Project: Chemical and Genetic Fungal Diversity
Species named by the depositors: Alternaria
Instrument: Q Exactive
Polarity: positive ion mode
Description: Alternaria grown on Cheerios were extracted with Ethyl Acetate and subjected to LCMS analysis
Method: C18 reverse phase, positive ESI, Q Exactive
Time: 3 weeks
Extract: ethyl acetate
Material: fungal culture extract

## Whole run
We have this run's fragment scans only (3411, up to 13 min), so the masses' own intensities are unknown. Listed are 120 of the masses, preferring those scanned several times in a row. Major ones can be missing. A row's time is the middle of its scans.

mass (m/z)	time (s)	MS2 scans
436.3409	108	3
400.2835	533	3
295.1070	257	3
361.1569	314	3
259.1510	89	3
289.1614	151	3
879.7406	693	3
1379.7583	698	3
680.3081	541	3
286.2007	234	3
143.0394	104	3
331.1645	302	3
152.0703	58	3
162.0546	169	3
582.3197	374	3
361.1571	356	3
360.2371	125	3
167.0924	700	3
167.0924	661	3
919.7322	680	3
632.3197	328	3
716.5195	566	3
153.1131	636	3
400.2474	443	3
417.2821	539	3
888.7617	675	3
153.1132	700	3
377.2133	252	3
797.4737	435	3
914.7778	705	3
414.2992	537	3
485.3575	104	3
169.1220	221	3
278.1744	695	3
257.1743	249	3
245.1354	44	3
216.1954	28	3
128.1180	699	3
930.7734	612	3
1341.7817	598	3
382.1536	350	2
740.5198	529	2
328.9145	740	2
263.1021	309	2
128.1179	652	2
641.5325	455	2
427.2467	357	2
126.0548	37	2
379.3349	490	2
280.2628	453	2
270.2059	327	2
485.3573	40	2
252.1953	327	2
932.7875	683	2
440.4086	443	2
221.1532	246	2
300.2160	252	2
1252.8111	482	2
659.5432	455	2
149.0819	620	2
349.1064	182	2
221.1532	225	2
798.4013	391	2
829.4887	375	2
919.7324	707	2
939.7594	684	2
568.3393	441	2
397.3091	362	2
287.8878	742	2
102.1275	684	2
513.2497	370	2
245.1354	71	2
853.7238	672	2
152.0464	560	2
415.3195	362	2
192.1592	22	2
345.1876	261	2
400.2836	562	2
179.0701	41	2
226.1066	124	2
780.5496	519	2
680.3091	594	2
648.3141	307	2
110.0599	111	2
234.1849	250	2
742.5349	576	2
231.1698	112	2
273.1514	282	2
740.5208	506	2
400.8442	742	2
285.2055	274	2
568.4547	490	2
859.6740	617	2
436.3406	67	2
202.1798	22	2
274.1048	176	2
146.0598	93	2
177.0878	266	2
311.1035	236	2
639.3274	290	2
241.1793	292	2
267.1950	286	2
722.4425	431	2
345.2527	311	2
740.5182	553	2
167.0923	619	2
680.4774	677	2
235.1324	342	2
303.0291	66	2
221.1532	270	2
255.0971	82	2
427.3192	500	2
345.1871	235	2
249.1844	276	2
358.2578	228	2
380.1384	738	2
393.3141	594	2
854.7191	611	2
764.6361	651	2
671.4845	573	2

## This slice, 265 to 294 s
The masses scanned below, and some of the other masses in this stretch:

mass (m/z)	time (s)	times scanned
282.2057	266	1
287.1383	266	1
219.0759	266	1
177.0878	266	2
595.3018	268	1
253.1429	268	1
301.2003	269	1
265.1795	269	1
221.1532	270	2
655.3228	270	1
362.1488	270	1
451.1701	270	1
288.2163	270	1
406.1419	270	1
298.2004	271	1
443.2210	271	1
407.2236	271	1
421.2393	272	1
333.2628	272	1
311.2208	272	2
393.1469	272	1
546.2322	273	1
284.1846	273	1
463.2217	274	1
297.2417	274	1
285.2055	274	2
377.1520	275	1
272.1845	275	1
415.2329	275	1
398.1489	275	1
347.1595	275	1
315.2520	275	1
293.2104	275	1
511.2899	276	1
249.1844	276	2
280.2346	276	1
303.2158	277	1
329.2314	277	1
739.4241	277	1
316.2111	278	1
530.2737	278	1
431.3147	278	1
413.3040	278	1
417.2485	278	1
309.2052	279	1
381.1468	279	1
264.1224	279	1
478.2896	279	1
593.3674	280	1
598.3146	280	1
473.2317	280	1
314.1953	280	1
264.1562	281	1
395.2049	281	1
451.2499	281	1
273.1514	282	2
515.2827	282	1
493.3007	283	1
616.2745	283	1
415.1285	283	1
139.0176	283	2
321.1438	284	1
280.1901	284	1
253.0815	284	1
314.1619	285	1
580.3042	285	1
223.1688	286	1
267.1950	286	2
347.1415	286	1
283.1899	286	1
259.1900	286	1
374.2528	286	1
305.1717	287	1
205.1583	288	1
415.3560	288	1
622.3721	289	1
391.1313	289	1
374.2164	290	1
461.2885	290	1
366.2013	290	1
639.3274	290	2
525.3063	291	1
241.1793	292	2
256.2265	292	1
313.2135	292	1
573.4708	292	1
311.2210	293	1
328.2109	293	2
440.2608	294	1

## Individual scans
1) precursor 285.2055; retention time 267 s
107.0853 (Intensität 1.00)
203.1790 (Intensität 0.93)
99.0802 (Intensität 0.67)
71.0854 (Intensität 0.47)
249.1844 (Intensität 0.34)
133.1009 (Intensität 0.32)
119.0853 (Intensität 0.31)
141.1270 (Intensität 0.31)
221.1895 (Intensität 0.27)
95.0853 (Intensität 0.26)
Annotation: C16H29O4+; most likely C16H28O4 as [M+H]+. No structure assigned. Confidence 0.81.

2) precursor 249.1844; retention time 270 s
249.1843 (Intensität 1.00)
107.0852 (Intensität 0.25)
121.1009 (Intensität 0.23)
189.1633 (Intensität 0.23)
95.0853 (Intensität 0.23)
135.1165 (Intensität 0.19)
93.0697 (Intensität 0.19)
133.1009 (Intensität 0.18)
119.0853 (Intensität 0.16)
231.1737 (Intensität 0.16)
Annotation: Appears at about the same time as scan 1, and the two masses fit one molecule, C16H28O4, as [M+H]+ there and [M+H-2H2O]+ here. From this scan alone: Losses from the precursor: H2O to 231.1737, C2H4O2 to 189.1633. Fragments with one fitting formula: 135.1165 C10H15+, 121.1009 C9H13+, 107.0852 C8H11+, 95.0853 C7H11+, 93.0697 C7H9+.

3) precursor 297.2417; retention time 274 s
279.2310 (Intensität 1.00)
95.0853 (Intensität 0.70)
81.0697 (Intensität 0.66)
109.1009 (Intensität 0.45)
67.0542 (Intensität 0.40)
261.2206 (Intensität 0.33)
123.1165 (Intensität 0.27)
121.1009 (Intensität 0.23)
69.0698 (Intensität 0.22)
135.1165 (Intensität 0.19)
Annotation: Fragments: 279.2310 C18H31O2+, 95.0853 C7H11+. Ion formula C18H33O3+; adduct and structure open. Confidence 1.00.

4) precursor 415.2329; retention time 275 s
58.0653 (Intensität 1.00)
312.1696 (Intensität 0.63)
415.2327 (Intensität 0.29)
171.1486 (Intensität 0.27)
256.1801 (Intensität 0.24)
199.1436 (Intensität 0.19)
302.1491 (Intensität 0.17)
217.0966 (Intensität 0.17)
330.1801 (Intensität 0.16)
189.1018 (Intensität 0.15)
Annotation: Assigned ions: 312.1696 C18H22N3O2+, 58.0653 C3H8N+. Neutral formula C22H30N4O4 ([M+H]+); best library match Tentoxin, SMILES CC(C)CC1NC(=O)C(C)N(C)C(=O)CNC(=O)C(=Cc2ccccc2)N(C)C1=O. A positional isomer or stereoisomer could give the same spectrum.

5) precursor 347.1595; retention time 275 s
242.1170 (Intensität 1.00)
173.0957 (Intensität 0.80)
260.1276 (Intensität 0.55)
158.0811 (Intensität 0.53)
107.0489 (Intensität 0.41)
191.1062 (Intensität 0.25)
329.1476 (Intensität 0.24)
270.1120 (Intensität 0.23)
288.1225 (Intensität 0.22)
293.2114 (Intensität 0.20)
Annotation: Ion formula probably C18H23N2O5+. Confidence 0.83.

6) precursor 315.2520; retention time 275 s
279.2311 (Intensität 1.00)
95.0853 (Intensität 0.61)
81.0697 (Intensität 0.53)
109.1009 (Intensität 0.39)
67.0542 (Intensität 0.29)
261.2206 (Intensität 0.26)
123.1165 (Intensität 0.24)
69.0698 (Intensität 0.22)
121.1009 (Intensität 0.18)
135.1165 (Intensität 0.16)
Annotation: Ion formula C18H35O4+; adduct and structure open. Confidence 1.00.

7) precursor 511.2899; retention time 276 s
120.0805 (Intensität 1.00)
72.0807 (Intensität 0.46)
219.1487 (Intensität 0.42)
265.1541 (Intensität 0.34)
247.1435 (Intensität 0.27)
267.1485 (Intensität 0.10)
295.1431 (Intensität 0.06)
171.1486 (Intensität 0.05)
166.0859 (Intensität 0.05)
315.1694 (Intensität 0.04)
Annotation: C28H39N4O5+; most likely C28H38N4O5 as [M+H]+. No structure assigned. Confidence 0.99.
Candidates for C28H38N4O5 [M+H]+, with the chance of each:
- CC(C)C(N)C(=O)NC(Cc1ccccc1)C(=O)NC(Cc1ccccc1)C(=O)NC(C(=O)O)C(C)C (in silico) (0.20)
- Bilaid A, CC(C)C(NC(=O)C(N)Cc1ccccc1)C(=O)NC(C(=O)NC(Cc1ccccc1)C(=O)O)C(C)C (0.05)
- other (0.75)

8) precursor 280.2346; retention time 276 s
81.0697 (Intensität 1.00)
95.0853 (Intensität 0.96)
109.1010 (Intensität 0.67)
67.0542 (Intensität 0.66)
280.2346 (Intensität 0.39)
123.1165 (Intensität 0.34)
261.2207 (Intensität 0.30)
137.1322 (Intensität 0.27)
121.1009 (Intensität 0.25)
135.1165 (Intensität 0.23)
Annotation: Ion formula C18H31O2+; adduct and structure open. Confidence 0.98. Likely class: Fatty Acyls. What was isolated is the M+1 isotope of that ion.

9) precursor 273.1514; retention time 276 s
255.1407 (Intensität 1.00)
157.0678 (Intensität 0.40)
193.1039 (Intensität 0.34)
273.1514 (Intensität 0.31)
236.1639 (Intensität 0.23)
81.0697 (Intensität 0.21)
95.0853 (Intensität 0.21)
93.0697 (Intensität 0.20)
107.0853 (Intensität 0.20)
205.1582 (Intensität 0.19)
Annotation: Fragments: 255.1407 C14H23O2S+, 193.1039 C12H17S+, 157.0678 C8H13OS+, 95.0853 C7H11+, 93.0697 C7H9+, 81.0697 C6H9+. Ion formula C14H25O3S+; adduct and structure open. Confidence 0.97.

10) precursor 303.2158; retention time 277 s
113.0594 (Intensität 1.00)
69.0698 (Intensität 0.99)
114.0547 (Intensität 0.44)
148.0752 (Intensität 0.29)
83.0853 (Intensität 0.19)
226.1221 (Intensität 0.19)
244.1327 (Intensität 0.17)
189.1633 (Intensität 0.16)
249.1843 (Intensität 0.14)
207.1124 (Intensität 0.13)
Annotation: Losses from the precursor: 3 H2O to 249.1843. C16H31O5+; most likely C16H30O5 as [M+H]+. No structure assigned. Confidence 0.85.

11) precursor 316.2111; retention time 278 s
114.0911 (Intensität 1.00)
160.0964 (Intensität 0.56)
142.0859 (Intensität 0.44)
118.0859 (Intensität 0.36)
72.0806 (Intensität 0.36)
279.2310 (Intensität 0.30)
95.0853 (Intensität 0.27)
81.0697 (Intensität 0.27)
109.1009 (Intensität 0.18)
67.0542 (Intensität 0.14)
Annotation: C16H30NO5+; most likely C16H29NO5 as [M+H]+. No structure assigned. Confidence 0.93. Likely class: Carboxylic acids and derivatives.

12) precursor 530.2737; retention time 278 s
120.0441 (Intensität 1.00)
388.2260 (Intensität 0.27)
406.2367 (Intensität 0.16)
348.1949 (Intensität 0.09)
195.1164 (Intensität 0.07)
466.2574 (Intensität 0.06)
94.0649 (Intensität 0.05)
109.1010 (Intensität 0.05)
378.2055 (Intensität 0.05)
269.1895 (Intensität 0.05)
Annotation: Ion formula C29H40NO8+; adduct and structure open. Confidence 0.94.

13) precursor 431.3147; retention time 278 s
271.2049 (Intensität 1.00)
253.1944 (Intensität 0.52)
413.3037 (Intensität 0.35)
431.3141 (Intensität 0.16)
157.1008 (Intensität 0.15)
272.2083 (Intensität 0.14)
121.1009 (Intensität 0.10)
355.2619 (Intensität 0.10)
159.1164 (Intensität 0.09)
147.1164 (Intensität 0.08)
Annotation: Ion formula C27H43O4+; adduct and structure open. Confidence 1.00. Likely class: Steroids and steroid derivatives.

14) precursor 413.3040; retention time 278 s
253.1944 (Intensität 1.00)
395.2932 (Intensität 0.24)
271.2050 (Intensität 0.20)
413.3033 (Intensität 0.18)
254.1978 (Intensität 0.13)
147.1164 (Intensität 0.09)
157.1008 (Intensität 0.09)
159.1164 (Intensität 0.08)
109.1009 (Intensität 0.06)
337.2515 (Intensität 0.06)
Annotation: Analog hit: diosgenin | CC1CCC2(OC1)OC1CC3C4CC=C5CC(O)CCC5(C)C4CCC3(C)C1C2C | [M+H-H2O]+ | delta +15.9949 | +O. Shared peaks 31, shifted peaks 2. That gives C27H41O3+. Treat the relationship as a lead only.

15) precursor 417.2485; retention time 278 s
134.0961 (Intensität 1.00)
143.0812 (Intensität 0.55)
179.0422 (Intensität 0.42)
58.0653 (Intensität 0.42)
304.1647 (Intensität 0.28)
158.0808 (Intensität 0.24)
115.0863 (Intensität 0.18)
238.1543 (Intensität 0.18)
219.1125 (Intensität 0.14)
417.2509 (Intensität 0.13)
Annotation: C22H33N4O4+; most likely C22H32N4O4 as [M+H]+. No structure assigned. Confidence 0.97. Likely class: Carboxylic acids and derivatives.
Candidates for C22H32N4O4 [M+H]+, with the chance of each:
- CC(C)CC1N=C(O)C(C)N(C)C(=O)CN=C(O)C(Cc2ccccc2)N(C)C1=O (0.14)
- CC(C)CC1NC(=O)C(Cc2ccccc2)N(C)C(=O)CNC(=O)C(C)N(C)C1=O (in silico) (0.03)
- other (0.83)

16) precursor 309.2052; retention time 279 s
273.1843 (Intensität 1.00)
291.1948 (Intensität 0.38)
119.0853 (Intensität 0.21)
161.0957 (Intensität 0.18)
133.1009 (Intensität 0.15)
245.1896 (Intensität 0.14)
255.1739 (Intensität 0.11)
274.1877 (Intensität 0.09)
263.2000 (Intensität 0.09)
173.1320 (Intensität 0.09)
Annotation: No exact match. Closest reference: FA 18:2;O3 ([M+H-H2O]+ 311.2217), shifted by -2.0157 (-H2). (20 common, 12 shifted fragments) Ion formula C18H29O4+. The scaffold is a hypothesis.

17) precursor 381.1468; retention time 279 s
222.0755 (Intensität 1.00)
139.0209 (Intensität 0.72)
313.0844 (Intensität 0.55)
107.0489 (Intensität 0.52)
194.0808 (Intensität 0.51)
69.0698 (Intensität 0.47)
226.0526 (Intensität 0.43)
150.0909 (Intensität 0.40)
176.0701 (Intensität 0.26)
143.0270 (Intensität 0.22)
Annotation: C18H25N2O5S+; most likely C18H24N2O5S as [M+H]+. No structure assigned. Confidence 0.97. Likely class: Carboxylic acids and derivatives.

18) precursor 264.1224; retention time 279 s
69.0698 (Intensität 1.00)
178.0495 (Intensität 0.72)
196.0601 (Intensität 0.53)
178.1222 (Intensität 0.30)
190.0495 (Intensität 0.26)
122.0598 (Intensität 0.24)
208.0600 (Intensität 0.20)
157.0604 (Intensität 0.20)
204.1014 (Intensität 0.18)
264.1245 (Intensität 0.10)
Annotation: Ion formula C14H18NO4+; adduct and structure open. Confidence 1.00.

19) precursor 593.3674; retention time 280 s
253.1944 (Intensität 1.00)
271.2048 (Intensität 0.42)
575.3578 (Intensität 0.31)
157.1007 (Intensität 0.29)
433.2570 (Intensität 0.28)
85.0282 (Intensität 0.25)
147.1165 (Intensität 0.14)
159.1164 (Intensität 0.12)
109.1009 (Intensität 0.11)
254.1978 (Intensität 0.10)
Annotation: C33H53O9+; most likely C33H52O9 as [M+H]+. No structure assigned. Confidence 1.00. Likely class: Steroids and steroid derivatives.

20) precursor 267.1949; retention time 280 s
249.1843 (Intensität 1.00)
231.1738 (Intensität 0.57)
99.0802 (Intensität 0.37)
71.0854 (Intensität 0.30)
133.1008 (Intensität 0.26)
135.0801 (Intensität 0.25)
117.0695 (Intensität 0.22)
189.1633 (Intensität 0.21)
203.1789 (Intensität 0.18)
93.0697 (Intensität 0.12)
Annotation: Assigned ions: 249.1843 C16H25O2+, 231.1738 C16H23O+, 135.0801 C9H11O+, 133.1008 C10H13+, 117.0695 C9H9+, 99.0802 C6H11O+. Level 3: related to FA 18:2;O, with -C2H6 (-30.0470 Da). (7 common, 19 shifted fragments) That gives C16H26O3 ([M+H]+). The formula is firmer than the structure.

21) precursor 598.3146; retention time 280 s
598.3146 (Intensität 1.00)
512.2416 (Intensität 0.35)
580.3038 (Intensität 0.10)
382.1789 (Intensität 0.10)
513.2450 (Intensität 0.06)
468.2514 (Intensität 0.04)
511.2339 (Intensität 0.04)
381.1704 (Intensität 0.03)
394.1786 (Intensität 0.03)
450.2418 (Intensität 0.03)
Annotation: Peaks explained: 580.3038 C37H42NO5+, 512.2416 C32H34NO5+, 468.2514 C31H34NO3+, 450.2418 C31H32NO2+, 394.1786 C27H24NO2+, 382.1789 C26H24NO2+. The ion is best explained as C37H44NO6+.

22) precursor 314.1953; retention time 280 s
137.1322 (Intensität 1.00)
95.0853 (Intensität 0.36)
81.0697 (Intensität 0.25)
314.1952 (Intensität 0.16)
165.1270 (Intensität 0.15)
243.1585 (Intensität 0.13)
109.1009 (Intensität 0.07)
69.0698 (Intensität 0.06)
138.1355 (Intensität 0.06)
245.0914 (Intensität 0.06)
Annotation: Ion formula C16H28NO5+; adduct and structure open. Confidence 1.00.

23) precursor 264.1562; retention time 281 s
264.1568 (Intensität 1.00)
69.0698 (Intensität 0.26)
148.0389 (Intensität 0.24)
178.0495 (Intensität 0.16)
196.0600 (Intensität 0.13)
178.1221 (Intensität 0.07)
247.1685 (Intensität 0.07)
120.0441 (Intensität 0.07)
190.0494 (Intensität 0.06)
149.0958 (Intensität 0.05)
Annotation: Ion formula C13H23NNaO3+; adduct and structure open. Another ion of the same compound would help confirm this. Confidence 0.97.

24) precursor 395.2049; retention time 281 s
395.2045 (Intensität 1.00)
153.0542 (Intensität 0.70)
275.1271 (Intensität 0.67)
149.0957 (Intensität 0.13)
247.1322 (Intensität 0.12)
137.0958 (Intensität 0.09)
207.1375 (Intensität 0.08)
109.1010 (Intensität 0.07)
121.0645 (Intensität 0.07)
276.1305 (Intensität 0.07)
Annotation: C21H31O7+; most likely C21H30O7 as [M+H]+. No structure assigned. Confidence 0.93.
Candidates for C21H30O7 [M+H]+, with the chance of each:
- Emerone C, Cc1oc(=O)c2c(c1C)OC1(C)C(C2)C(C)C(C)(O)OC1C(O)C(=O)C(C)C (0.38)
- other (0.62)

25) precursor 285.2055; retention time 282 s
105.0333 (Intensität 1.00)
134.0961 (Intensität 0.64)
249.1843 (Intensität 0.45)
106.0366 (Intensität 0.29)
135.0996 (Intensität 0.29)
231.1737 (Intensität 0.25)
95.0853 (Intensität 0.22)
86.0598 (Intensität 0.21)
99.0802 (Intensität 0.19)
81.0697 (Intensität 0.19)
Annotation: Losses from the precursor: 2 H2O to 249.1843, 3 H2O to 231.1737. Fragment formulas: 249.1843 C16H25O2+, 231.1737 C16H23O+, 105.0333 C7H5O+. C16H29O4+; most likely C16H28O4 as [M+H]+. No structure assigned. Confidence 0.84.

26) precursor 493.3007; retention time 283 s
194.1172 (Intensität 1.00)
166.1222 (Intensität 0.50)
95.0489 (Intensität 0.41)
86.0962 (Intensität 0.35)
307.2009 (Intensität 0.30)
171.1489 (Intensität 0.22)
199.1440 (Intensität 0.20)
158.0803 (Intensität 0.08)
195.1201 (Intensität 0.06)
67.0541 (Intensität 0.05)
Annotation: Fragments with one fitting formula: 171.1489 C9H19N2O+, 166.1222 C10H16NO+, 95.0489 C6H7O+, 86.0962 C5H12N+, 67.0541 C5H7+. Possible markers: 86.0962 (leucine or isoleucine immonium). Ranked ion formulas (unconfirmed): C25H41N4O6+ 0.12.

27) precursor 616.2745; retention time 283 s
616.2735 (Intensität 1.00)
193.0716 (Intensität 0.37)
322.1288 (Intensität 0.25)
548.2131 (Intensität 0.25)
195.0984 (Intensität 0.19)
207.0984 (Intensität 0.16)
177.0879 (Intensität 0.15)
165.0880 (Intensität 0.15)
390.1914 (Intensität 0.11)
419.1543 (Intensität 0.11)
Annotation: Losses from the precursor: C5H8 to 548.2131.

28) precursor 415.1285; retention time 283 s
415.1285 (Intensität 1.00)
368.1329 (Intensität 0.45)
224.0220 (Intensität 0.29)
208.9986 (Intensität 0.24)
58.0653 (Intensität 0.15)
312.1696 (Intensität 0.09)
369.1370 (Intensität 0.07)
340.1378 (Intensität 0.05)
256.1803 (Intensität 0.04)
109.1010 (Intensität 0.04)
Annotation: Ion formula C19H24N2NaO5S+; adduct and structure open. Another ion of the same compound would help confirm this. Confidence 0.90.

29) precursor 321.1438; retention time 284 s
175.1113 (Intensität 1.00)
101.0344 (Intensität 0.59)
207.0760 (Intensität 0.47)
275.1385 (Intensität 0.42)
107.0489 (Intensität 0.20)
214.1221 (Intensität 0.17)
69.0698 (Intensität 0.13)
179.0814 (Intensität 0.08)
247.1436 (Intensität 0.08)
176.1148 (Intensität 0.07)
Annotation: C16H21N2O5+; most likely C16H20N2O5 as [M+H]+. No structure assigned. Confidence 0.96.

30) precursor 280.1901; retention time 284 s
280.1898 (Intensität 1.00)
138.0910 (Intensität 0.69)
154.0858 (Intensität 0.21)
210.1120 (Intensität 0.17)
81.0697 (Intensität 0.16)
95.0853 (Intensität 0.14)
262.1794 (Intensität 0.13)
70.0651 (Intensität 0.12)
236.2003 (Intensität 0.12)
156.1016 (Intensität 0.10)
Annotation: Ion formula C16H26NO3+; adduct and structure open. Confidence 0.99.

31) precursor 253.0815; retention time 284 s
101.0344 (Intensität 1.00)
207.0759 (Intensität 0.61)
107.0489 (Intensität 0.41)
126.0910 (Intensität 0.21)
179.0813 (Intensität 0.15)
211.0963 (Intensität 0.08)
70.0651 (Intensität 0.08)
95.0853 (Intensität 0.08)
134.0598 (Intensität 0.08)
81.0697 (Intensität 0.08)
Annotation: Assigned ions: 207.0759 C10H11N2O3+, 179.0813 C9H11N2O2+, 107.0489 C7H7O+, 101.0344 C3H5N2O2+. C11H13N2O5+; most likely C11H12N2O5 as [M+H]+. No structure assigned. Confidence 0.94.

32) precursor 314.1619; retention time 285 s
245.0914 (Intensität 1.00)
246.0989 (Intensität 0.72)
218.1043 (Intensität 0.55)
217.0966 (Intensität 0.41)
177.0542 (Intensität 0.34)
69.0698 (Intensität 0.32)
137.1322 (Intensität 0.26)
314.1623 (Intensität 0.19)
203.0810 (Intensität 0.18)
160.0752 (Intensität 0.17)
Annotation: Losses from the precursor: C5H8 to 246.0989. Fragments with one fitting formula: 137.1322 C10H17+, 69.0698 C5H9+.

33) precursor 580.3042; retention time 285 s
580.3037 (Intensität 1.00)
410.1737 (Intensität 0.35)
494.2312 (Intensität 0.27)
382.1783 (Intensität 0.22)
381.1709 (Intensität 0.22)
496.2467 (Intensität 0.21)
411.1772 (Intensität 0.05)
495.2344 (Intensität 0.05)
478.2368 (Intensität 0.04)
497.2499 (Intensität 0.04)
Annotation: Ranked ion formulas (unconfirmed): C37H42NO5+ 0.86.

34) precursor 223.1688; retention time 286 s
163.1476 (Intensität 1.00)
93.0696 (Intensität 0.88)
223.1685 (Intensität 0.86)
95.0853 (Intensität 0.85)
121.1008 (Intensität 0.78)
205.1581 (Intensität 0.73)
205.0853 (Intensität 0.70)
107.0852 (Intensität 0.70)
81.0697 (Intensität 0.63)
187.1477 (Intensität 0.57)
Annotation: Fragment formulas: 163.1476 C12H19+, 93.0696 C7H9+. Ion formula C14H23O2+; adduct and structure open. Confidence 1.00.

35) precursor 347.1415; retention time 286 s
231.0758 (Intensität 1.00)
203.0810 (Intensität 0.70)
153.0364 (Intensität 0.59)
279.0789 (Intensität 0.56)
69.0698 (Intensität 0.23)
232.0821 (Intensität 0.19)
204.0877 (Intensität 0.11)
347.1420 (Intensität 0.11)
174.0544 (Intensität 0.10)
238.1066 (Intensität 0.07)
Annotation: Peaks explained: 231.0758 C12H11N2O3+, 203.0810 C11H11N2O2+, 153.0364 C8H9OS+. C18H23N2O3S+; most likely C18H22N2O3S as [M+H]+. No structure assigned. Confidence 0.98. Likely class: Carboxylic acids and derivatives.
Candidates for C18H22N2O3S [M+H]+, with the chance of each:
- CSC1NC(=O)C(=Cc2ccc(OCC=C(C)C)cc2)N(C)C1=O (in silico) (0.10)
- CSC1C(=O)NC(=Cc2ccc(OCC=C(C)C)cc2)C(=O)N1C (in silico) (0.04)
- other (0.86)

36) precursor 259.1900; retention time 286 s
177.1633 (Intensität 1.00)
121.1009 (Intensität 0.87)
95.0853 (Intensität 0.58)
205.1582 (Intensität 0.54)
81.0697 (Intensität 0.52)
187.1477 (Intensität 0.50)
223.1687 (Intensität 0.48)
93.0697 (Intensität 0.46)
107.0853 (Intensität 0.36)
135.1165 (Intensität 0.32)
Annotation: C14H27O4+; most likely C14H26O4 as [M+H]+. No structure assigned. Confidence 0.90.

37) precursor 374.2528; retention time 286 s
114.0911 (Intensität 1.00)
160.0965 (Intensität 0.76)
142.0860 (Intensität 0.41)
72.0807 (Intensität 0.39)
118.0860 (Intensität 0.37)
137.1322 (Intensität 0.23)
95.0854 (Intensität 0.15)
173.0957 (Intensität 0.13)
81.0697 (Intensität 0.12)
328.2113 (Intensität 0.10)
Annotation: C19H36NO6+; most likely C19H35NO6 as [M+H]+. No structure assigned. A better scan would help confirm this. Confidence 0.83.

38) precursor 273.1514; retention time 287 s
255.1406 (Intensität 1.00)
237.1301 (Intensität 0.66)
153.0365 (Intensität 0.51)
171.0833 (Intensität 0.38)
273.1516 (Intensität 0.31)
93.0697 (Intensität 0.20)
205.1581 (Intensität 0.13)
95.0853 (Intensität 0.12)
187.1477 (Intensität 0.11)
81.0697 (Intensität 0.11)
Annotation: Ion formula probably C14H25O3S+. Confidence 0.77.

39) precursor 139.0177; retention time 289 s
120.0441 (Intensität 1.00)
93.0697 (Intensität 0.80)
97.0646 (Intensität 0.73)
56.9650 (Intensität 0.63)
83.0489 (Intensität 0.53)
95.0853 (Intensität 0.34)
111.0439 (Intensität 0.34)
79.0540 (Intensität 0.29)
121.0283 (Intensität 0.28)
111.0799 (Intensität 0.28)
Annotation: Probably not a sample metabolite as such: calcium adduct ion, CaC4H7N2O+. A better scan would help confirm this. Confidence 0.77.

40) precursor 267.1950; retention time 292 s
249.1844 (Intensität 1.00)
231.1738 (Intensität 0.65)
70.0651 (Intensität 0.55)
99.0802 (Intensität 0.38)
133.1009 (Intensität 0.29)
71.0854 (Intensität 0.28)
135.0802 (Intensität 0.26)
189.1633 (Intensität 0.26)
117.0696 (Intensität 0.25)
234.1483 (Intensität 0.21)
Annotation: Losses from the precursor: H2O to 249.1844, 2 H2O to 231.1738. Fragments with one fitting formula: 135.0802 C9H11O+, 133.1009 C10H13+, 99.0802 C6H11O+, 71.0854 C5H11+.

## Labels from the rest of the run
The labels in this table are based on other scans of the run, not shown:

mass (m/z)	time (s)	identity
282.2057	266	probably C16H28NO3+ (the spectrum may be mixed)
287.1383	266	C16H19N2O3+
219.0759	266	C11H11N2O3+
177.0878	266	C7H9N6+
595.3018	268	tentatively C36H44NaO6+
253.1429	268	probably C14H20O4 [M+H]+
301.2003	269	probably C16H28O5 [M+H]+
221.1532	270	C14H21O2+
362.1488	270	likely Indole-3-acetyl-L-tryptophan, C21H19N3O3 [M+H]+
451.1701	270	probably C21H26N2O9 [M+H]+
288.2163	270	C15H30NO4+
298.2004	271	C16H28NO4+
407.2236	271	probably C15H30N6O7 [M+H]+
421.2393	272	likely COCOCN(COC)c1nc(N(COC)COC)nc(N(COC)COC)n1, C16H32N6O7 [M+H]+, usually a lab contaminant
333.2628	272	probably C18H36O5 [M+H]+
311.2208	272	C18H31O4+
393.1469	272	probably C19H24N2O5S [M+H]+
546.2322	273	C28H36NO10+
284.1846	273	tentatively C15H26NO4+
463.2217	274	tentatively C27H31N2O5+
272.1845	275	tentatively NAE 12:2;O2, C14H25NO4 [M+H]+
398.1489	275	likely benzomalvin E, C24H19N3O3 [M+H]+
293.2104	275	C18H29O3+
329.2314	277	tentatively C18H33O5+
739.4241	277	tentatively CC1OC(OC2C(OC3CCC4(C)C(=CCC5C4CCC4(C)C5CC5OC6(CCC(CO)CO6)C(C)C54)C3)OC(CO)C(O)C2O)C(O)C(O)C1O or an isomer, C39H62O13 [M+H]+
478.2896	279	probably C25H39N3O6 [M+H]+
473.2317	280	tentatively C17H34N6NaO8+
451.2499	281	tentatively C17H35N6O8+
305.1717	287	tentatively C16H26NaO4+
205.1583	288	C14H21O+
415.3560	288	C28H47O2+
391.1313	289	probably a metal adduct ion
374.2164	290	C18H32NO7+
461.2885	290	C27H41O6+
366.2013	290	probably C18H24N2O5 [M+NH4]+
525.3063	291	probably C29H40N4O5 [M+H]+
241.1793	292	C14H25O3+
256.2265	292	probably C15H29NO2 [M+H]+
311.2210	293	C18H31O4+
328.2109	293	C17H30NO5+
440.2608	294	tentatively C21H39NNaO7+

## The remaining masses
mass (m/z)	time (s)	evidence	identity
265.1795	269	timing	probably [M+H-2H2O]+ of the molecule that gives 301.2003 (C16H28O5)
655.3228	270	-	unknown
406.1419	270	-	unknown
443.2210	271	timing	probably [M+Na]+ of the molecule that gives 421.2393 (likely COCOCN(COC)c1nc(N(COC)COC)nc(N(COC)COC)n1), usually a lab contaminant
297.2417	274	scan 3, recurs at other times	C18H33O3+ (perhaps background, or a peak's tail)
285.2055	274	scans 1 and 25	probably C16H28O4 [M+H]+
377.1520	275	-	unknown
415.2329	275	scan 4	putatively Tentoxin or an isomer, C22H30N4O4 [M+H]+
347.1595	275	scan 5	tentatively C18H23N2O5+
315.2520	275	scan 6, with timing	probably [M+H-H2O]+ of the molecule that gives 333.2628 (C18H36O5)
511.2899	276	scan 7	probably C28H38N4O5 [M+H]+
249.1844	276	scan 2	unknown
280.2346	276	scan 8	perhaps an isotope peak of C18H31O2+
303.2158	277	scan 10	probably C16H30O5 [M+H]+
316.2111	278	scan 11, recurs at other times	probably C16H29NO5 [M+H]+ (perhaps background, or a peak's tail)
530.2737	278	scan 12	C29H40NO8+
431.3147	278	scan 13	C27H43O4+
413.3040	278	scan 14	C27H41O3+
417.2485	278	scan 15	probably C22H32N4O4 [M+H]+
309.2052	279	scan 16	C18H29O4+
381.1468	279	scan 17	probably C18H24N2O5S [M+H]+
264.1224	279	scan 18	C14H18NO4+
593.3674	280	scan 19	probably C33H52O9 [M+H]+
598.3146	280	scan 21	C37H44NO6+
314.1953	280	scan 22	C16H28NO5+
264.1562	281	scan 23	probably C13H23NNaO3+
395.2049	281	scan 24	probably C21H30O7 [M+H]+
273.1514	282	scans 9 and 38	C14H25O3S+
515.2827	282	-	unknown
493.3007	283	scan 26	unknown
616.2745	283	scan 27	unknown
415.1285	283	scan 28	probably C19H24N2NaO5S+
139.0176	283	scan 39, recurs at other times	probably a calcium adduct ion (perhaps background, or a peak's tail)
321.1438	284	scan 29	probably C16H20N2O5 [M+H]+
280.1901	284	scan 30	C16H26NO3+
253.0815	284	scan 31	probably C11H12N2O5 [M+H]+
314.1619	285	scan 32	unknown
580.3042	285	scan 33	unknown
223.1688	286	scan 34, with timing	probably [M+H-2H2O]+ of the molecule that gives 259.1900 (C14H26O4)
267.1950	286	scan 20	probably C16H26O3 [M+H]+
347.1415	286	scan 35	probably C18H22N2O3S [M+H]+
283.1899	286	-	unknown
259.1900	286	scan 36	probably C14H26O4 [M+H]+
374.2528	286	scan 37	probably C19H35NO6 [M+H]+
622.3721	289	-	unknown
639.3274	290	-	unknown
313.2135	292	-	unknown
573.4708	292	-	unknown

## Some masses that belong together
- At 269 s, 2 masses probably come from one molecule, C16H28O5: 301.2003 [M+H]+ and 265.1795 [M+H-2H2O]+.
- At 272 s, 2 masses probably come from one molecule, likely COCOCN(COC)c1nc(N(COC)COC)nc(N(COC)COC)n1 (C16H32N6O7), usually a lab contaminant: 421.2393 [M+H]+ and 443.2210 [M+Na]+.
- At 272 s, 2 masses probably come from one molecule, C18H36O5: 333.2628 [M+H]+ and 315.2520 [M+H-H2O]+.
- At 286 s, 2 masses probably come from one molecule, C14H26O4: 259.1900 [M+H]+ and 223.1688 [M+H-2H2O]+.